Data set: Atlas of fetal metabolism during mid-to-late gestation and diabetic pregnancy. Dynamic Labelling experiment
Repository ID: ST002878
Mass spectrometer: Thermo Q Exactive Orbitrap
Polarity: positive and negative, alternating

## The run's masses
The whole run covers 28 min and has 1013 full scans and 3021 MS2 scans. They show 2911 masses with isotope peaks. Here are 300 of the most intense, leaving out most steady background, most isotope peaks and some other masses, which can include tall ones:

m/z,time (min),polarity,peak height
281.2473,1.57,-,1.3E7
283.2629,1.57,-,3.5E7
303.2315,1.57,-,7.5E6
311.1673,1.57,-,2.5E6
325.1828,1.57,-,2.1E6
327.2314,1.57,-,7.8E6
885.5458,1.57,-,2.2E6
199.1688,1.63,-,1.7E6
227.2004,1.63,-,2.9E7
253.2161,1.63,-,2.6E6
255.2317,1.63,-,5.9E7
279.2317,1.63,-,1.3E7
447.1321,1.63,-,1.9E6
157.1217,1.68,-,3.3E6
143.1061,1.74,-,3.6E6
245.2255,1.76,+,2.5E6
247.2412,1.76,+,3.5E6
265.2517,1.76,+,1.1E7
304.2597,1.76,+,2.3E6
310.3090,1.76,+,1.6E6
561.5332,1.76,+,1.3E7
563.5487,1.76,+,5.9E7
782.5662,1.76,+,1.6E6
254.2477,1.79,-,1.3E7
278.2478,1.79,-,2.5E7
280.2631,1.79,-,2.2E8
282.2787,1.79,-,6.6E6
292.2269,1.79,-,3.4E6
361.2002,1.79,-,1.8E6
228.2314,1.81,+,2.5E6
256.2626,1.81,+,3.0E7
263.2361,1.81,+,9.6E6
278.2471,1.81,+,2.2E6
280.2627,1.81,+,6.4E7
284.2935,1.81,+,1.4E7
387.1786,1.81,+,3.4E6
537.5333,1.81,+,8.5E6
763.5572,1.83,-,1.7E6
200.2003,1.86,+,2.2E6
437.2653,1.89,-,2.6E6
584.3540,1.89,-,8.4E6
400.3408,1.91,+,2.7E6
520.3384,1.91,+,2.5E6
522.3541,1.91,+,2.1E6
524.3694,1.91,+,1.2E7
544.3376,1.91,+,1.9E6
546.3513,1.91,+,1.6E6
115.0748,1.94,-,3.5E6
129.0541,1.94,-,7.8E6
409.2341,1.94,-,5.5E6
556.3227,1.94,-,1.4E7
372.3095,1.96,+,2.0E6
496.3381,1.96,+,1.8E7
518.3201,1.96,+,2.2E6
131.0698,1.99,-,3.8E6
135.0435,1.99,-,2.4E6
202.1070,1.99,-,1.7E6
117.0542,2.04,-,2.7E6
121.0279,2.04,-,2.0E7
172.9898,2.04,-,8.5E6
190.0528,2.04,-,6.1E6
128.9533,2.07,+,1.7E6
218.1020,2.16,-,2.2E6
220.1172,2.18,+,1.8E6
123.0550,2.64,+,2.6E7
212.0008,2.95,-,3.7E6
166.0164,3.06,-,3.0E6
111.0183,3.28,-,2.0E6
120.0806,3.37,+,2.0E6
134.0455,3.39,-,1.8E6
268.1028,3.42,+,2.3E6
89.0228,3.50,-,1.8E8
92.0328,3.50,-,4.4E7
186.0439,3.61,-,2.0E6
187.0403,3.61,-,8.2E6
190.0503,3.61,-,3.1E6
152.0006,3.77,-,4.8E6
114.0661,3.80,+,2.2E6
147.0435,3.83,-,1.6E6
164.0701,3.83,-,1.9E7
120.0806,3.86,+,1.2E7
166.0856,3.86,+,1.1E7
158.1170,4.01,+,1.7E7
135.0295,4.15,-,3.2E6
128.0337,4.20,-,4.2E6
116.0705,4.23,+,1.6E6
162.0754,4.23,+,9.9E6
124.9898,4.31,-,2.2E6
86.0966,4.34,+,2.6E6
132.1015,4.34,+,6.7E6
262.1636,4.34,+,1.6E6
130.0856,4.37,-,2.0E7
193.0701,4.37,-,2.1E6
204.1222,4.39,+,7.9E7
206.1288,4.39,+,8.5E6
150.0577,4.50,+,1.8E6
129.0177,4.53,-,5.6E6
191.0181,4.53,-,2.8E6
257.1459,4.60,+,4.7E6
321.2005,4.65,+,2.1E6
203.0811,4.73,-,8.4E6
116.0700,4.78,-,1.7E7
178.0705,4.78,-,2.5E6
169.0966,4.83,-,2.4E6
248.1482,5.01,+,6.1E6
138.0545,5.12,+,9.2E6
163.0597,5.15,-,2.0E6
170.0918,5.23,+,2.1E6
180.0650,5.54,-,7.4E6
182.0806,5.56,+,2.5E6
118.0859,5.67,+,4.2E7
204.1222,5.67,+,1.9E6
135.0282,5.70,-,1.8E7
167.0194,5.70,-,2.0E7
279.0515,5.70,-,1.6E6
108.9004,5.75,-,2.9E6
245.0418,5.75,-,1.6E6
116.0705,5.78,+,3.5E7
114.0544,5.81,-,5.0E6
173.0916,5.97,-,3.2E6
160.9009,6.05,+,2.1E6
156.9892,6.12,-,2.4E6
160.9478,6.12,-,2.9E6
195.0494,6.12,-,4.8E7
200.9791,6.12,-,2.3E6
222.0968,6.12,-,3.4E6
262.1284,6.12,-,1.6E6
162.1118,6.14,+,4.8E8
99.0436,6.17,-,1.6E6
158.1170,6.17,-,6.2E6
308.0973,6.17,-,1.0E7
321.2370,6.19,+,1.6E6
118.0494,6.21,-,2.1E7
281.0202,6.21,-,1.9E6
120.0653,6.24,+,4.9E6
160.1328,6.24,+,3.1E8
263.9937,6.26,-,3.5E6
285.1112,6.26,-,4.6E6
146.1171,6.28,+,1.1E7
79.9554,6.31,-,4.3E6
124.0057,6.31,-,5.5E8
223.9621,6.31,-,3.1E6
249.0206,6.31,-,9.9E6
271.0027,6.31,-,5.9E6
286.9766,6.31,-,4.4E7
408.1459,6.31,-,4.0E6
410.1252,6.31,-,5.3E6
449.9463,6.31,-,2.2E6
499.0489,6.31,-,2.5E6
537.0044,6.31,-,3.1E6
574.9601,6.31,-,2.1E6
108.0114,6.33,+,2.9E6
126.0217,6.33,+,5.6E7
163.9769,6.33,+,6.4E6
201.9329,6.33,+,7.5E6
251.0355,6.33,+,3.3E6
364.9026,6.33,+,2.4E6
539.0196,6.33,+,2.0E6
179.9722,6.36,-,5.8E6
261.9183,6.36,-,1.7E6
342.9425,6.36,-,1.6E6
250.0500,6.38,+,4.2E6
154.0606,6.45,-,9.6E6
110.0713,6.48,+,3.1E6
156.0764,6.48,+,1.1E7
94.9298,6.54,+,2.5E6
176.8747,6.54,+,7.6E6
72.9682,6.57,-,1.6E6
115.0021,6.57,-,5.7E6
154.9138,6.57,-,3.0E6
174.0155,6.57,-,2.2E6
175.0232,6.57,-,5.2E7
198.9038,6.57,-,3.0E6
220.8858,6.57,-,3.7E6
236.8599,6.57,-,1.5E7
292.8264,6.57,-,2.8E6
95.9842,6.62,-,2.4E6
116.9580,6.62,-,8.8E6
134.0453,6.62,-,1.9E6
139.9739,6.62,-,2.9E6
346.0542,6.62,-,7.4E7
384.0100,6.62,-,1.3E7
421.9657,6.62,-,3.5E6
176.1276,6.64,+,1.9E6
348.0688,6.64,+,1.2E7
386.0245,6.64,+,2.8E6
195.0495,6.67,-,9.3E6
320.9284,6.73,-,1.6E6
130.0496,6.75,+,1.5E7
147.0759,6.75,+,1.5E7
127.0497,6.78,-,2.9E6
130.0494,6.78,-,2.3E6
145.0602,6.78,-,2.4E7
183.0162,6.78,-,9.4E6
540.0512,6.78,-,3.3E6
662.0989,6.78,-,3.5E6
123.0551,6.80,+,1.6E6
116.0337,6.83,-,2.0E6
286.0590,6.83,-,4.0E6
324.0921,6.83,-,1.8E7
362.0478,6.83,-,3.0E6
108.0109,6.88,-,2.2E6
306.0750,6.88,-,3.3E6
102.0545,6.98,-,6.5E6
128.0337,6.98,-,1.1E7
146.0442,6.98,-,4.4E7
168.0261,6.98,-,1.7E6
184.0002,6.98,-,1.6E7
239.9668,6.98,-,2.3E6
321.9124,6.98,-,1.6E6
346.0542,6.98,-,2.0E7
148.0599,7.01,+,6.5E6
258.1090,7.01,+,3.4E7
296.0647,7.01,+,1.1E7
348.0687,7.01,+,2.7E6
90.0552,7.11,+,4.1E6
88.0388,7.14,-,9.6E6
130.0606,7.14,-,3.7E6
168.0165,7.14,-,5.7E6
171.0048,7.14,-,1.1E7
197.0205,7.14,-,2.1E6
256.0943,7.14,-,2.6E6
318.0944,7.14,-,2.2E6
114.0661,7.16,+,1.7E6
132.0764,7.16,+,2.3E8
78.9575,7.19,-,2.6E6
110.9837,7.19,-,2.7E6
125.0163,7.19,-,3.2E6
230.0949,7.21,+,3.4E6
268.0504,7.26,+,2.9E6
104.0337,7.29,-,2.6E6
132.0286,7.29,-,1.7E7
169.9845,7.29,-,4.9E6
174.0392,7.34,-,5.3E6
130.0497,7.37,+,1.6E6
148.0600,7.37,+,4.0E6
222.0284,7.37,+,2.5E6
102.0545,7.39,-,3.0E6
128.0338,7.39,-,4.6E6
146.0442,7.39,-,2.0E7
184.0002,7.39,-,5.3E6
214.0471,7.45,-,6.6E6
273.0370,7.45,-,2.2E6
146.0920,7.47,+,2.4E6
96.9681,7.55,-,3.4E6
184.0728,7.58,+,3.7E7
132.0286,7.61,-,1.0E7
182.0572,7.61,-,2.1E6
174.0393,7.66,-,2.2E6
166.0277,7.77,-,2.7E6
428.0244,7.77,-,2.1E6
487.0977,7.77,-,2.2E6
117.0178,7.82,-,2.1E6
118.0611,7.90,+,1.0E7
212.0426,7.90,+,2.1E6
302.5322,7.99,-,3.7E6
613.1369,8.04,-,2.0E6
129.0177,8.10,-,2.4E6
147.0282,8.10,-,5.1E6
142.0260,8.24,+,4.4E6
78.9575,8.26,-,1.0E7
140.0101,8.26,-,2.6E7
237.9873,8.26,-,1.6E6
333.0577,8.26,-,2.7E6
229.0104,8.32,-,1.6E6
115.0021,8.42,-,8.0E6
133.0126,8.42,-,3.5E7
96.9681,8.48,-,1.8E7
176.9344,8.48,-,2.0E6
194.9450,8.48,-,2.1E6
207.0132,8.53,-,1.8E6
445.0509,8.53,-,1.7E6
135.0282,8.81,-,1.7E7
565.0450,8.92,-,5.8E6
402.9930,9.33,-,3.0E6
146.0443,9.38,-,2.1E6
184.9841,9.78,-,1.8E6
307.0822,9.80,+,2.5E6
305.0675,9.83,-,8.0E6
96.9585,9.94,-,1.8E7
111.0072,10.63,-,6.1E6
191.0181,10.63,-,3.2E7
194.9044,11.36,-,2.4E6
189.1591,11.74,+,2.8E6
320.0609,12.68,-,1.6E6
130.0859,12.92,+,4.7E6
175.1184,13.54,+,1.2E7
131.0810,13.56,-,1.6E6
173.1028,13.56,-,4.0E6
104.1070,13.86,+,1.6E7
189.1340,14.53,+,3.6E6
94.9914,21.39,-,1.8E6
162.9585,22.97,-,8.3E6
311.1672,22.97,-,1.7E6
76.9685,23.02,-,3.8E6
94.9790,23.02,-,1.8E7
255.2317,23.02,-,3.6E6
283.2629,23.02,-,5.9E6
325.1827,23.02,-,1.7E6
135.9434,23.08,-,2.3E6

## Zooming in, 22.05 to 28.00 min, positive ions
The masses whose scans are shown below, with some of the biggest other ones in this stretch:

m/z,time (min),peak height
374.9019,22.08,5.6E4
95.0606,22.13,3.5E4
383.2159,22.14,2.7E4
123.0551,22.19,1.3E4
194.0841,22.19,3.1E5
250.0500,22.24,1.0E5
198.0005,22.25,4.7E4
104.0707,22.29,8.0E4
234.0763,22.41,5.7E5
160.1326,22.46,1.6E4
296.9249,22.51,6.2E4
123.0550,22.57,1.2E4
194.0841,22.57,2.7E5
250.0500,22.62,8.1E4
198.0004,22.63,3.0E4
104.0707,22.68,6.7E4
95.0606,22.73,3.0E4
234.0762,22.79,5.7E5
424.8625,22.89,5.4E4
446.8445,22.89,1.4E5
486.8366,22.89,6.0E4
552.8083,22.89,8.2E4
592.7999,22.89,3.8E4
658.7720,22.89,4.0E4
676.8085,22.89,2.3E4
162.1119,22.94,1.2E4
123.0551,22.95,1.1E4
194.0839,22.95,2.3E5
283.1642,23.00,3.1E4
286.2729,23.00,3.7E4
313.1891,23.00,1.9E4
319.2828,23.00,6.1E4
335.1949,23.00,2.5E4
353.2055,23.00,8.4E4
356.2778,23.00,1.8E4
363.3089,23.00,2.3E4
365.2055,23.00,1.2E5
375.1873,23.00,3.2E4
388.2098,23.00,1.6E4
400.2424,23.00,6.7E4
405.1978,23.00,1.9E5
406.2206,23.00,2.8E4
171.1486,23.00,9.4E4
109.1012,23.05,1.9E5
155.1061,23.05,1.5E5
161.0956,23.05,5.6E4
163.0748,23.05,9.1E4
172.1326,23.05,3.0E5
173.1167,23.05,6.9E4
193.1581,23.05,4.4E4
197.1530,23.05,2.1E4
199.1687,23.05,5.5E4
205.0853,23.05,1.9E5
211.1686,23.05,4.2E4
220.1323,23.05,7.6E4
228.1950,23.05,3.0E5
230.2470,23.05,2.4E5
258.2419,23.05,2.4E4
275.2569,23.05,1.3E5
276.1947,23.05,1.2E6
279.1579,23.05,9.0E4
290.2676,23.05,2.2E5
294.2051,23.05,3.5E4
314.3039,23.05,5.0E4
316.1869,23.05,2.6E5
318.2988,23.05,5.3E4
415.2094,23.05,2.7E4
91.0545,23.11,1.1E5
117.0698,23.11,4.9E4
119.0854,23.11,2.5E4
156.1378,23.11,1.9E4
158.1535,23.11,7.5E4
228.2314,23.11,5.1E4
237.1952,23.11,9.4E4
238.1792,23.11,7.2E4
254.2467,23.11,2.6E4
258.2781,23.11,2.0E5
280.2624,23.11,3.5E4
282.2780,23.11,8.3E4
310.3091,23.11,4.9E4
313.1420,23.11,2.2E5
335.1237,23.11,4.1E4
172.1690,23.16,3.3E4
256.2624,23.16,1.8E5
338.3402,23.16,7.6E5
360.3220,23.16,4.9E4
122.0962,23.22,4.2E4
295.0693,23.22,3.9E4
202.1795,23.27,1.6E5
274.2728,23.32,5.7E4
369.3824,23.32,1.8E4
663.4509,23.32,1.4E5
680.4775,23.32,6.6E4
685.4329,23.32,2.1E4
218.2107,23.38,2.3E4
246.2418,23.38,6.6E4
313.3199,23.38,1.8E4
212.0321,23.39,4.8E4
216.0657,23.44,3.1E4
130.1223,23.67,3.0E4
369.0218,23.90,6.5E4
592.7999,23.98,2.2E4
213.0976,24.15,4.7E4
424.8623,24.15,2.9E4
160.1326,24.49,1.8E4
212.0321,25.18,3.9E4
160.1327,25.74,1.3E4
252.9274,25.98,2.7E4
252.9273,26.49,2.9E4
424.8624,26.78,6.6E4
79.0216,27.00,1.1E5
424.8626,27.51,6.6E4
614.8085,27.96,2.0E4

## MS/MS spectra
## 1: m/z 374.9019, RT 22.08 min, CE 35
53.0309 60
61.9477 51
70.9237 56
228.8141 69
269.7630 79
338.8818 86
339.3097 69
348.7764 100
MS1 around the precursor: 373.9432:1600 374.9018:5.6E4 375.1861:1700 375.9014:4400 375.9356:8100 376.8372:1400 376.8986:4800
Reads as inorganic or metal-containing ion. Confidence 0.65.

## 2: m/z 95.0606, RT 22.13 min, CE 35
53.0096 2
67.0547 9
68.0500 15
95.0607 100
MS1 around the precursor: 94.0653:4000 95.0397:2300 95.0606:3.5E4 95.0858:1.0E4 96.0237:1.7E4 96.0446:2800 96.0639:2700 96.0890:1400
C5H7N2+; most likely C5H6N2 as [M+H]+. No structure assigned. This scan alone may not settle the call. Confidence 0.87.
Peaks: 68.0500 C4H6N+; 95.0607 C5H7N2+ precursor
Chance of each structure for C5H6N2 [M+H]+: 2-methylpyrazine, Cc1cnccn1 0.34; none of these 0.66

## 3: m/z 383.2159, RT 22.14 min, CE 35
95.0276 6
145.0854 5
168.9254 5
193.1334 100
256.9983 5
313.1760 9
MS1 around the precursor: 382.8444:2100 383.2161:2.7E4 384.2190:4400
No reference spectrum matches. Ranked ion formulas (unconfirmed): C19H31N2O6+, score 0.42.

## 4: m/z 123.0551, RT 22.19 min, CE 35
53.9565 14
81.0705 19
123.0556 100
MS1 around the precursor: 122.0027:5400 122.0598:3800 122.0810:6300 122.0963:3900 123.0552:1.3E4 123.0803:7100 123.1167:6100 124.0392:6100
Ion formula C6H7N2O+; adduct and structure open. This scan alone may not settle the call. The spectrum may be mixed.

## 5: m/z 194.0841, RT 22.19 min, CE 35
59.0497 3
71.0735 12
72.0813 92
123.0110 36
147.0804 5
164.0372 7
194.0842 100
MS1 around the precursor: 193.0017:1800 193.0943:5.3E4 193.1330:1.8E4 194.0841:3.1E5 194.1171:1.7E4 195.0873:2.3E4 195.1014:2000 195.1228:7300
Ion formula probably C7H16NO3S+. Confidence 0.77.
Peaks: 72.0813 C4H10N+; 123.0110 C3H7O3S+; 164.0372 C5H10NO3S+; 194.0842 C7H16NO3S+ precursor

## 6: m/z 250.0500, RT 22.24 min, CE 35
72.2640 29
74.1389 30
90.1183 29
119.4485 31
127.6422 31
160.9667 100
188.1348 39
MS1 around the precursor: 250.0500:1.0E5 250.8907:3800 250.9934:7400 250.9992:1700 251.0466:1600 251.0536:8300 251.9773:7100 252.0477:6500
Ion formula C7H17KNO4S+; adduct and structure open. Another ion of the same compound would help confirm this. Much of the strong signal is not assigned to this ion.

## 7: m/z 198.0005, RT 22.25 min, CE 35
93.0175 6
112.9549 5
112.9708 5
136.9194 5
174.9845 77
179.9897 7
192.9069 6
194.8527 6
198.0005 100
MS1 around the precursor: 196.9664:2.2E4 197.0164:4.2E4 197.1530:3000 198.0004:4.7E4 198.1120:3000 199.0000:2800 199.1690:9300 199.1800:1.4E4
Reads as inorganic or metal-containing ion. Confidence 0.65.

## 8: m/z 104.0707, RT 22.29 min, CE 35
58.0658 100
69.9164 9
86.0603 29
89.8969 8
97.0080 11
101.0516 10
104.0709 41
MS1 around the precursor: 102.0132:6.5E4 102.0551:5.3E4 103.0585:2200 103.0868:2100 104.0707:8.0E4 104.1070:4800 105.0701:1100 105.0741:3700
C4H10NO2+; most likely C4H9NO2 as [M+H]+. No structure assigned. Confidence 0.86.
Peaks: 58.0658 C3H8N+; 86.0603 C4H8NO+; 104.0709 C4H10NO2+ precursor
Chance of each structure for C4H9NO2 [M+H]+: N-Methyl-alanine, CNC(C)C(=O)O 0.14; N-Ethylglycine, CCNCC(=O)O 0.04; 3-amino-1-hydroxybutan-2-one, CC(N)C(=O)CO 0.03; none of these 0.79

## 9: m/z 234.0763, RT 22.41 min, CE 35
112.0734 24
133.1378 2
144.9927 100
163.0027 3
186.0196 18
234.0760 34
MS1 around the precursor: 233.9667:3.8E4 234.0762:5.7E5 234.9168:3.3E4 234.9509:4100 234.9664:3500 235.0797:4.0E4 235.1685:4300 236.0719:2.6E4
[M+Na]+ of C7H17NO4S; best candidate, uncertain: C[N+](C)(CCO)CCCS(=O)(=O)[O-]. Confidence 0.53. Likely class: Organic sulfonic acids and derivatives.
Peaks: 112.0734 C4H11NNaO+; 144.9927 C3H6NaO3S+; 234.0760 C7H17NNaO4S+ precursor
Chance of each structure for C7H17NO4S [M+Na]+: C[N+](C)(CCO)CCCS(=O)(=O)[O-] 0.53; none of these 0.47

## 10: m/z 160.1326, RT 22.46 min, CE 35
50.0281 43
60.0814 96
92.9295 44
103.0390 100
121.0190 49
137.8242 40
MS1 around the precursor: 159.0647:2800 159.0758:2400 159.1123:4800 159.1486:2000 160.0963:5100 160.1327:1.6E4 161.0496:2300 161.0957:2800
Ion formula probably C8H18NO2+. Much of the strong signal is not assigned to this ion.

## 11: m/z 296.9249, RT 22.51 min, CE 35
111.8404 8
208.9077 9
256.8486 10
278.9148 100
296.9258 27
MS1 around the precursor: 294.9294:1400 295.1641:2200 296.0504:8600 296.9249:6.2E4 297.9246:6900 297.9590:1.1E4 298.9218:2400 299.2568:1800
Reads as inorganic or metal-containing ion. Confidence 0.65.

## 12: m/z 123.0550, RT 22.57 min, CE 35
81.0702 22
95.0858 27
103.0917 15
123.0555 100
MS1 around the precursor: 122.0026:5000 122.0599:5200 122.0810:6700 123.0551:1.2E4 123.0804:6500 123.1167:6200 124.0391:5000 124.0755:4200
Ion formula C6H7N2O+; adduct and structure open. This scan alone may not settle the call. The spectrum may be mixed.

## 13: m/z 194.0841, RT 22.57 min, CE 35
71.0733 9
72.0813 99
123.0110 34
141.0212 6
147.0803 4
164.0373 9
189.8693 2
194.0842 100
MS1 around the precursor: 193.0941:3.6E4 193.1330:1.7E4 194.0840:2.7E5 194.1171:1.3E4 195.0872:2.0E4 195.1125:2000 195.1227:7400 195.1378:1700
Ion formula probably C7H16NO3S+. Confidence 0.77.
Peaks: 72.0813 C4H10N+; 123.0110 C3H7O3S+; 164.0373 C5H10NO3S+; 194.0842 C7H16NO3S+ precursor

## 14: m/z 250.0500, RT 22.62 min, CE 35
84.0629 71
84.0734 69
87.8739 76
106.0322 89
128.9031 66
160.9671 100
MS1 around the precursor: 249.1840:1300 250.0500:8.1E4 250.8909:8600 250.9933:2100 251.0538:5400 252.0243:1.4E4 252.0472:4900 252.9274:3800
Ion formula C7H17KNO4S+; adduct and structure open. Another ion of the same compound would help confirm this. Much of the strong signal is not assigned to this ion.

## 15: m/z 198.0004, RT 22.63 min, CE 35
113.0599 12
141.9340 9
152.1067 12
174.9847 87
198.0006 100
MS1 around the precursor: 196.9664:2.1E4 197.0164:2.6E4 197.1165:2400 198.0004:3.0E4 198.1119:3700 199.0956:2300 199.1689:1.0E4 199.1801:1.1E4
Reads as inorganic or metal-containing ion. Confidence 0.65.

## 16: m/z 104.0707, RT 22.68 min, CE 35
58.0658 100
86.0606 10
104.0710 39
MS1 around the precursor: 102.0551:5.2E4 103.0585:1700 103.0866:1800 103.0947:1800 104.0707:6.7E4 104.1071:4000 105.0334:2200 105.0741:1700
Tentatively 3-aminoisobutanoic acid, CC(CN)C(=O)O or a related isomer (C4H9NO2, [M+H]+). Confidence 0.58.
Peaks: 58.0658 C3H8N+; 86.0606 C4H8NO+; 104.0710 C4H10NO2+ precursor
Chance of each structure for C4H9NO2 [M+H]+: 3-aminoisobutanoic acid, CC(CN)C(=O)O 0.50; none of these 0.50

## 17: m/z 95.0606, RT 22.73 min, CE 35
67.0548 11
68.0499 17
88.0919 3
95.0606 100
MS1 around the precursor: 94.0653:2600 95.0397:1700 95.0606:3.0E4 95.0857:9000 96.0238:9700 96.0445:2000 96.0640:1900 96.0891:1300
C5H7N2+; most likely C5H6N2 as [M+H]+. No structure assigned. This scan alone may not settle the call. Confidence 0.81.
Peaks: 68.0499 C4H6N+; 95.0606 C5H7N2+ precursor

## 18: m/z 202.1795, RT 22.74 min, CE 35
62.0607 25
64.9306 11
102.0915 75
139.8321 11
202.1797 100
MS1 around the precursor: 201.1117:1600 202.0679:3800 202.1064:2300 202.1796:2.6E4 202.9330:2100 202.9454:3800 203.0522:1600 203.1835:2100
Likely 4-Hydroxy-1-(2-hydroxyethyl)-2,2,6,6-tetramethylpiperidine, CC1(C)CC(O)CC(C)(C)N1CCO (C11H23NO2, [M+H]+). Confidence 0.77.
Peaks: 62.0607 C2H8NO+; 102.0915 C5H12NO+; 202.1797 C11H24NO2+ precursor
Chance of each structure for C11H23NO2 [M+H]+: 4-Hydroxy-1-(2-hydroxyethyl)-2,2,6,6-tetramethylpiperidine, CC1(C)CC(O)CC(C)(C)N1CCO 0.77; none of these 0.23

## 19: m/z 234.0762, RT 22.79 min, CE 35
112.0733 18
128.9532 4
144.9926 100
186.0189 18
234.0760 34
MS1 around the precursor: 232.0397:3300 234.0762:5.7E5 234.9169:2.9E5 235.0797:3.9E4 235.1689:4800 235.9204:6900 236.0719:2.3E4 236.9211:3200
[M+Na]+ of C7H17NO4S; best candidate, uncertain: C[N+](C)(CCO)CCCS(=O)(=O)[O-]. Confidence 0.53. Likely class: Organic sulfonic acids and derivatives.
Peaks: 112.0733 C4H11NNaO+; 144.9926 C3H6NaO3S+; 234.0760 C7H17NNaO4S+ precursor
Chance of each structure for C7H17NO4S [M+Na]+: C[N+](C)(CCO)CCCS(=O)(=O)[O-] 0.53; none of these 0.47

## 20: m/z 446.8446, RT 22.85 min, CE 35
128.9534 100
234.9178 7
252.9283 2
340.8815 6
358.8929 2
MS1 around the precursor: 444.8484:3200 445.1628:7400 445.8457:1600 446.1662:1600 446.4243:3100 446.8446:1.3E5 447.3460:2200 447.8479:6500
Reads as inorganic or metal-containing ion. Confidence 0.80.

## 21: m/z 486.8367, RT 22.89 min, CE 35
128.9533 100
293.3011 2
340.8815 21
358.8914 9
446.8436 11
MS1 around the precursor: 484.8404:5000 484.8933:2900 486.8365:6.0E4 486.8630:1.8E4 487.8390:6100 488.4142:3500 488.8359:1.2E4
Reads as inorganic or metal-containing ion. Confidence 0.80.

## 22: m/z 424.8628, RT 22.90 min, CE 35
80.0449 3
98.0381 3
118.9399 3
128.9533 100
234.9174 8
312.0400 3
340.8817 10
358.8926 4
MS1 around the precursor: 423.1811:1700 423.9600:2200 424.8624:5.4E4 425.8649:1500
Reads as inorganic or metal-containing ion. Confidence 0.80.

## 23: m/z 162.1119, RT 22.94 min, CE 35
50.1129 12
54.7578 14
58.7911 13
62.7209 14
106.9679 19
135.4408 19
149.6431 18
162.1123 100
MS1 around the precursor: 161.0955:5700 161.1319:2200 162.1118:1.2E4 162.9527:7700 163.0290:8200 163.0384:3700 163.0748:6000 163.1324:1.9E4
Ion formula C7H16NO3+; adduct and structure open. This scan alone may not settle the call.

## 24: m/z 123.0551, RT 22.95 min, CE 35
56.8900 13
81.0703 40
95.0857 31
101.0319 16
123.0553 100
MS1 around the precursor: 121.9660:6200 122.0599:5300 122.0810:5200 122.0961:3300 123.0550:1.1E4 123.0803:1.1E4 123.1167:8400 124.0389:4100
Ion formula C6H7N2O+; adduct and structure open. This scan alone may not settle the call. The spectrum may be mixed.

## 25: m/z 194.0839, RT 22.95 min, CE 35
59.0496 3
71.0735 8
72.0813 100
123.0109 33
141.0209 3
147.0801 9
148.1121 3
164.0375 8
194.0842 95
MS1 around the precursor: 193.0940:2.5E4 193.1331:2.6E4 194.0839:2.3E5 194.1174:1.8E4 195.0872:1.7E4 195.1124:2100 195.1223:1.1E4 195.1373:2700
Ion formula probably C7H16NO3S+. Confidence 0.77.
Peaks: 72.0813 C4H10N+; 123.0109 C3H7O3S+; 164.0375 C5H10NO3S+; 194.0842 C7H16NO3S+ precursor

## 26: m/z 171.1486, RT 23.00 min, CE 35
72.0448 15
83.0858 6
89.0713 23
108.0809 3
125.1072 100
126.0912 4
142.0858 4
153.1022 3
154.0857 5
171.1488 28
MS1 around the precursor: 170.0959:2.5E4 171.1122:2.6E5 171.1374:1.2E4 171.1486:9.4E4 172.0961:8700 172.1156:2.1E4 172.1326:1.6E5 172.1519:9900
C9H19N2O+; most likely C9H18N2O as [M+H]+. No structure assigned. Confidence 0.81. The spectrum may be mixed.
Peaks: 72.0448 C3H6NO+; 83.0858 C6H11+; 89.0713 C3H9N2O+; 125.1072 C7H13N2+; 171.1488 C9H19N2O+ precursor

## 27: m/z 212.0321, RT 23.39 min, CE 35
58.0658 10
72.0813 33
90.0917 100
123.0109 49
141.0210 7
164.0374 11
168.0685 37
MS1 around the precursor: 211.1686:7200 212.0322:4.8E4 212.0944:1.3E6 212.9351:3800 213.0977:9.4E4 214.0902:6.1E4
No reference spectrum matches. Formula: undetermined. By mass alone: 72.0813 C4H10N+, 58.0658 C3H8N+. The spectrum may be mixed.

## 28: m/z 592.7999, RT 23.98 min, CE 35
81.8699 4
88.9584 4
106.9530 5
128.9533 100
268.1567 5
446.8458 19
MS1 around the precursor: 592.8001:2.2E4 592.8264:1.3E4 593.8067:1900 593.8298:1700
Reads as inorganic or metal-containing ion. Confidence 0.65.

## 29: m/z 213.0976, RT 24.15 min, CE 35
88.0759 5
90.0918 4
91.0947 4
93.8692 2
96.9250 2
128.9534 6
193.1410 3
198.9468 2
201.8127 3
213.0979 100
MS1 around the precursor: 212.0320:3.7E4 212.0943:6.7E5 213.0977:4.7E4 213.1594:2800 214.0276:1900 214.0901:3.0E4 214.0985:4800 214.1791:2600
Ion formula C7H18NO4S+; adduct and structure open. What was isolated is the M+1 isotope of that ion.

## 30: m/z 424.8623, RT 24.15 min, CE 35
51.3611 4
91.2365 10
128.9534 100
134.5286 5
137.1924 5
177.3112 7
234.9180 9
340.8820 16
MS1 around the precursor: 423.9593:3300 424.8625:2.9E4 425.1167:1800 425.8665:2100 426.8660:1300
Reads as inorganic or metal-containing ion. Confidence 0.80.

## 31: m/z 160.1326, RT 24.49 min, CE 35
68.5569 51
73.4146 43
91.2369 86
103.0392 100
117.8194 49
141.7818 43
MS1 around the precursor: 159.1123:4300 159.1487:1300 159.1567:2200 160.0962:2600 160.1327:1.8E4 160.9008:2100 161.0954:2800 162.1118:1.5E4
Ion formula probably C8H18NO2+. This scan alone may not settle the call. Much of the strong signal is not assigned to this ion.

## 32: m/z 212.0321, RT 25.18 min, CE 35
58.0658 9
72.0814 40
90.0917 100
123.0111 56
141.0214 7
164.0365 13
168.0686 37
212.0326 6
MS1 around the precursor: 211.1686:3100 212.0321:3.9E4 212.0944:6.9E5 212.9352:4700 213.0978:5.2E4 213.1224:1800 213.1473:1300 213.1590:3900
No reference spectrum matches. Formula: undetermined. By mass alone: 72.0814 C4H10N+, 58.0658 C3H8N+. The spectrum may be mixed.

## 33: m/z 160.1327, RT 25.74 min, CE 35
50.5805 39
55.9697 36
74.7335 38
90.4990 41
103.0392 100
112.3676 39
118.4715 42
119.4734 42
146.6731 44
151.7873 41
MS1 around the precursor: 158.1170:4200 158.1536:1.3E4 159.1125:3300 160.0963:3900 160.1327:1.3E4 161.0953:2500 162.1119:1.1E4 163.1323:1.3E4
Ion formula probably C8H18NO2+. This scan alone may not settle the call. Much of the strong signal is not assigned to this ion.

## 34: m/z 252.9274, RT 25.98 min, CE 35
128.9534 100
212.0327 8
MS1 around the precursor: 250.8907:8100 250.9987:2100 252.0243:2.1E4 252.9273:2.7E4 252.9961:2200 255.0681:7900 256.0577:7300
Reads as inorganic or metal-containing ion. Confidence 0.65.

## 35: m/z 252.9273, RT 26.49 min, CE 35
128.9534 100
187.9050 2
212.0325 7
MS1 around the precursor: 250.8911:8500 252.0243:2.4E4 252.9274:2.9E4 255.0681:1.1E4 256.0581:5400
Reads as inorganic or metal-containing ion. Confidence 0.65.

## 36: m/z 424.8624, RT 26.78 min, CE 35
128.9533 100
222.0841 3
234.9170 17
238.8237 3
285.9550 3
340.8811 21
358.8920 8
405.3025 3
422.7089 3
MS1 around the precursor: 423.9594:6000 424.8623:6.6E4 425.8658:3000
Reads as inorganic or metal-containing ion. Confidence 0.80.

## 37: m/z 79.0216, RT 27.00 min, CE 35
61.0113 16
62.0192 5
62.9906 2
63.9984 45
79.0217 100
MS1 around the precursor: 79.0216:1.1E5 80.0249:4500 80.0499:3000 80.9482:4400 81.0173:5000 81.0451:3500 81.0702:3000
Ion formula probably C2H7OS+. Confidence 0.90.
Peaks: 61.0113 C2H5S+; 62.9906 CH3OS+; 79.0217 C2H7OS+ precursor
Chance of each structure for C2H6OS [M+H]+: Dimethyl sulfoxide, C[S+](C)[O-] 0.41; 2-Mercaptoethanol, OCCS 0.04; none of these 0.55

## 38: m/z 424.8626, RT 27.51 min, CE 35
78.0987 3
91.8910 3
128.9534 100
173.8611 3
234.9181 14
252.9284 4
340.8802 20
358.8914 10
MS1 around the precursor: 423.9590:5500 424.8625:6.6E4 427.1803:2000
Reads as inorganic or metal-containing ion. Confidence 0.80.

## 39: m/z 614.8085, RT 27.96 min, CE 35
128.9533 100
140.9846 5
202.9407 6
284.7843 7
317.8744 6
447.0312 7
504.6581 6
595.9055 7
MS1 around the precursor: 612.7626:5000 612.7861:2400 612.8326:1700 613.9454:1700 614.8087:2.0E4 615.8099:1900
Reads as inorganic or metal-containing ion. Confidence 0.65.

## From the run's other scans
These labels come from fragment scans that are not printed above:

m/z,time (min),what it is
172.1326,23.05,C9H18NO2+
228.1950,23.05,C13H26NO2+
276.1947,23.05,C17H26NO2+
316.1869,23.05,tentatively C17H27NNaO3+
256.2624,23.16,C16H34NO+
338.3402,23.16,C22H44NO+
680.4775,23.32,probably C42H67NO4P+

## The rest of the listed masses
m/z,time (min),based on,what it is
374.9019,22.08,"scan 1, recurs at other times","probably an inorganic or metal-containing ion (perhaps background, or a peak's tail)"
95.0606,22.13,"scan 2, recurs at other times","probably C5H6N2 [M+H]+ (perhaps background, or a peak's tail)"
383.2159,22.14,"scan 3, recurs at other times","no label (perhaps background, or a peak's tail)"
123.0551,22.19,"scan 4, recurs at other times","probably C6H7N2O+ (the spectrum may be mixed) (perhaps background, or a peak's tail)"
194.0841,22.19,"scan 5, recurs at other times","tentatively C7H16NO3S+ (perhaps background, or a peak's tail)"
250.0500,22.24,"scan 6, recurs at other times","probably C7H17KNO4S+ (the spectrum may be mixed) (perhaps background, or a peak's tail)"
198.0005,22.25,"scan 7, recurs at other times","probably an inorganic or metal-containing ion (perhaps background, or a peak's tail)"
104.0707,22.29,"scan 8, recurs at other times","probably C4H9NO2 [M+H]+ (perhaps background, or a peak's tail)"
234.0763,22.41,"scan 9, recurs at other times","tentatively C[N+](C)(CCO)CCCS(=O)(=O)[O-], C7H17NO4S [M+Na]+, usually a lab contaminant (perhaps background, or a peak's tail)"
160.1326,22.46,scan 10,tentatively C8H18NO2+ (the spectrum may be mixed)
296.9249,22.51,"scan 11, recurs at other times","probably an inorganic or metal-containing ion (perhaps background, or a peak's tail)"
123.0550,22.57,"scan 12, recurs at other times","probably C6H7N2O+ (the spectrum may be mixed) (perhaps background, or a peak's tail)"
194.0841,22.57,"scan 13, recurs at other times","tentatively C7H16NO3S+ (perhaps background, or a peak's tail)"
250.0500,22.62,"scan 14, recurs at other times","probably C7H17KNO4S+ (the spectrum may be mixed) (perhaps background, or a peak's tail)"
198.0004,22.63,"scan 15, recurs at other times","probably an inorganic or metal-containing ion (perhaps background, or a peak's tail)"
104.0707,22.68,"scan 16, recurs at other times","tentatively 3-aminoisobutanoic acid or an isomer, C4H9NO2 [M+H]+ (perhaps background, or a peak's tail)"
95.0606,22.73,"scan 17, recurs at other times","probably C5H6N2 [M+H]+ (perhaps background, or a peak's tail)"
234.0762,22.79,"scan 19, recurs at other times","tentatively C[N+](C)(CCO)CCCS(=O)(=O)[O-], C7H17NO4S [M+Na]+, usually a lab contaminant (perhaps background, or a peak's tail)"
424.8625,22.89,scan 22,probably an inorganic or metal-containing ion
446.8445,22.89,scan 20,probably an inorganic or metal-containing ion
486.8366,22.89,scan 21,probably an inorganic or metal-containing ion
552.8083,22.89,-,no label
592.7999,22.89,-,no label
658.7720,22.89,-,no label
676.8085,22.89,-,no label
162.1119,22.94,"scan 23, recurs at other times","probably C7H16NO3+ (perhaps background, or a peak's tail)"
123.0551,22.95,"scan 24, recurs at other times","probably C6H7N2O+ (the spectrum may be mixed) (perhaps background, or a peak's tail)"
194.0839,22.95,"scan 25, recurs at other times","tentatively C7H16NO3S+ (perhaps background, or a peak's tail)"
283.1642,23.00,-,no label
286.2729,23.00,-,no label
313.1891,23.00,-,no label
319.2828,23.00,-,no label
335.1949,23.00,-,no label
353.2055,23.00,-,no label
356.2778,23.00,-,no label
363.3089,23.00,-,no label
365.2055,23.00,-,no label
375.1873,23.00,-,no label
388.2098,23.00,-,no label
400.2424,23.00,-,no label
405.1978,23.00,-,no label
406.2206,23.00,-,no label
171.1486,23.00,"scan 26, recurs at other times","probably C9H18N2O [M+H]+ (the spectrum may be mixed) (perhaps background, or a peak's tail)"
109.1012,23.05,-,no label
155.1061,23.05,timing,probably [M+H]+ of the molecule that gives 172.1326 (C9H14O2)
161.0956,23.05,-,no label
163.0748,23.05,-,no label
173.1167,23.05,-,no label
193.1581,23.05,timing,probably [M+H-H2O]+ of the molecule that gives 228.1950 (C13H22O2)
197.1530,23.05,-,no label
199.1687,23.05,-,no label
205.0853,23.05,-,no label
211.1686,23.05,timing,probably [M+H]+ of the molecule that gives 228.1950 (C13H22O2)
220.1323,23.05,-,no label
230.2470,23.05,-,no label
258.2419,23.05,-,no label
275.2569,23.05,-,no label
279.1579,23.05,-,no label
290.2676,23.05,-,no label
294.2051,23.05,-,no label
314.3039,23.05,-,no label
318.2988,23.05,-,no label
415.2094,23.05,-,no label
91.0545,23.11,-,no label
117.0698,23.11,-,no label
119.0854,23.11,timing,probably [M+H-2H2O]+ of the molecule that gives 172.1326 (C9H14O2)
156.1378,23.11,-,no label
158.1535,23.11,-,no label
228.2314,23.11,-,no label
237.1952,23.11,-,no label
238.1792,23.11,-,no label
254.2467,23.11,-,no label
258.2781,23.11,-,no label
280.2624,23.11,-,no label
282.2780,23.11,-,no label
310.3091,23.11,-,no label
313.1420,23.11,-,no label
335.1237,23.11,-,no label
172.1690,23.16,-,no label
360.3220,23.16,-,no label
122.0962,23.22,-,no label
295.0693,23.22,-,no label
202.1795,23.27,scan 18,"likely 4-Hydroxy-1-(2-hydroxyethyl)-2,2,6,6-tetramethylpiperidine, C11H23NO2 [M+H]+, usually a lab contaminant"
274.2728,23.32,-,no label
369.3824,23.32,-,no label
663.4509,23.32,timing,probably [M+H]+ of the molecule that gives 680.4775 (C42H63O4P)
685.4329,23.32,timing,probably [M+Na]+ of the molecule that gives 680.4775 (C42H63O4P)
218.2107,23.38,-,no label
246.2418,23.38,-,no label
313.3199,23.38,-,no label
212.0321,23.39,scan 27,no label
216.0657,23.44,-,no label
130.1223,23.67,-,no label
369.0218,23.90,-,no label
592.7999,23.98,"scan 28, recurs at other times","probably an inorganic or metal-containing ion (perhaps background, or a peak's tail)"
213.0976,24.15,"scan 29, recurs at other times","perhaps an isotope peak of C7H18NO4S+ (perhaps background, or a peak's tail)"
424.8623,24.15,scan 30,probably an inorganic or metal-containing ion
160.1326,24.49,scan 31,tentatively C8H18NO2+ (the spectrum may be mixed)
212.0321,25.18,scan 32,no label
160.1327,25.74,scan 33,tentatively C8H18NO2+ (the spectrum may be mixed)
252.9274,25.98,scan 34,probably an inorganic or metal-containing ion
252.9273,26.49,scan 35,probably an inorganic or metal-containing ion
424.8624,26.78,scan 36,probably an inorganic or metal-containing ion
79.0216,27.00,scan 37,tentatively C2H7OS+
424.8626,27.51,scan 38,probably an inorganic or metal-containing ion
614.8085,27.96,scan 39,probably an inorganic or metal-containing ion

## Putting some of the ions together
- At 23.05 min, 3 masses probably come from one molecule, C13H22O2: 228.1950 [M+NH4]+, 211.1686 [M+H]+ and 193.1581 [M+H-H2O]+.
- At 23.05 min, 3 masses probably come from one molecule, C9H14O2: 172.1326 [M+NH4]+, 155.1061 [M+H]+ and 119.0854 [M+H-2H2O]+.
- At 23.32 min, 3 masses probably come from one molecule, C42H63O4P: 680.4775 [M+NH4]+, 663.4509 [M+H]+ and 685.4329 [M+Na]+.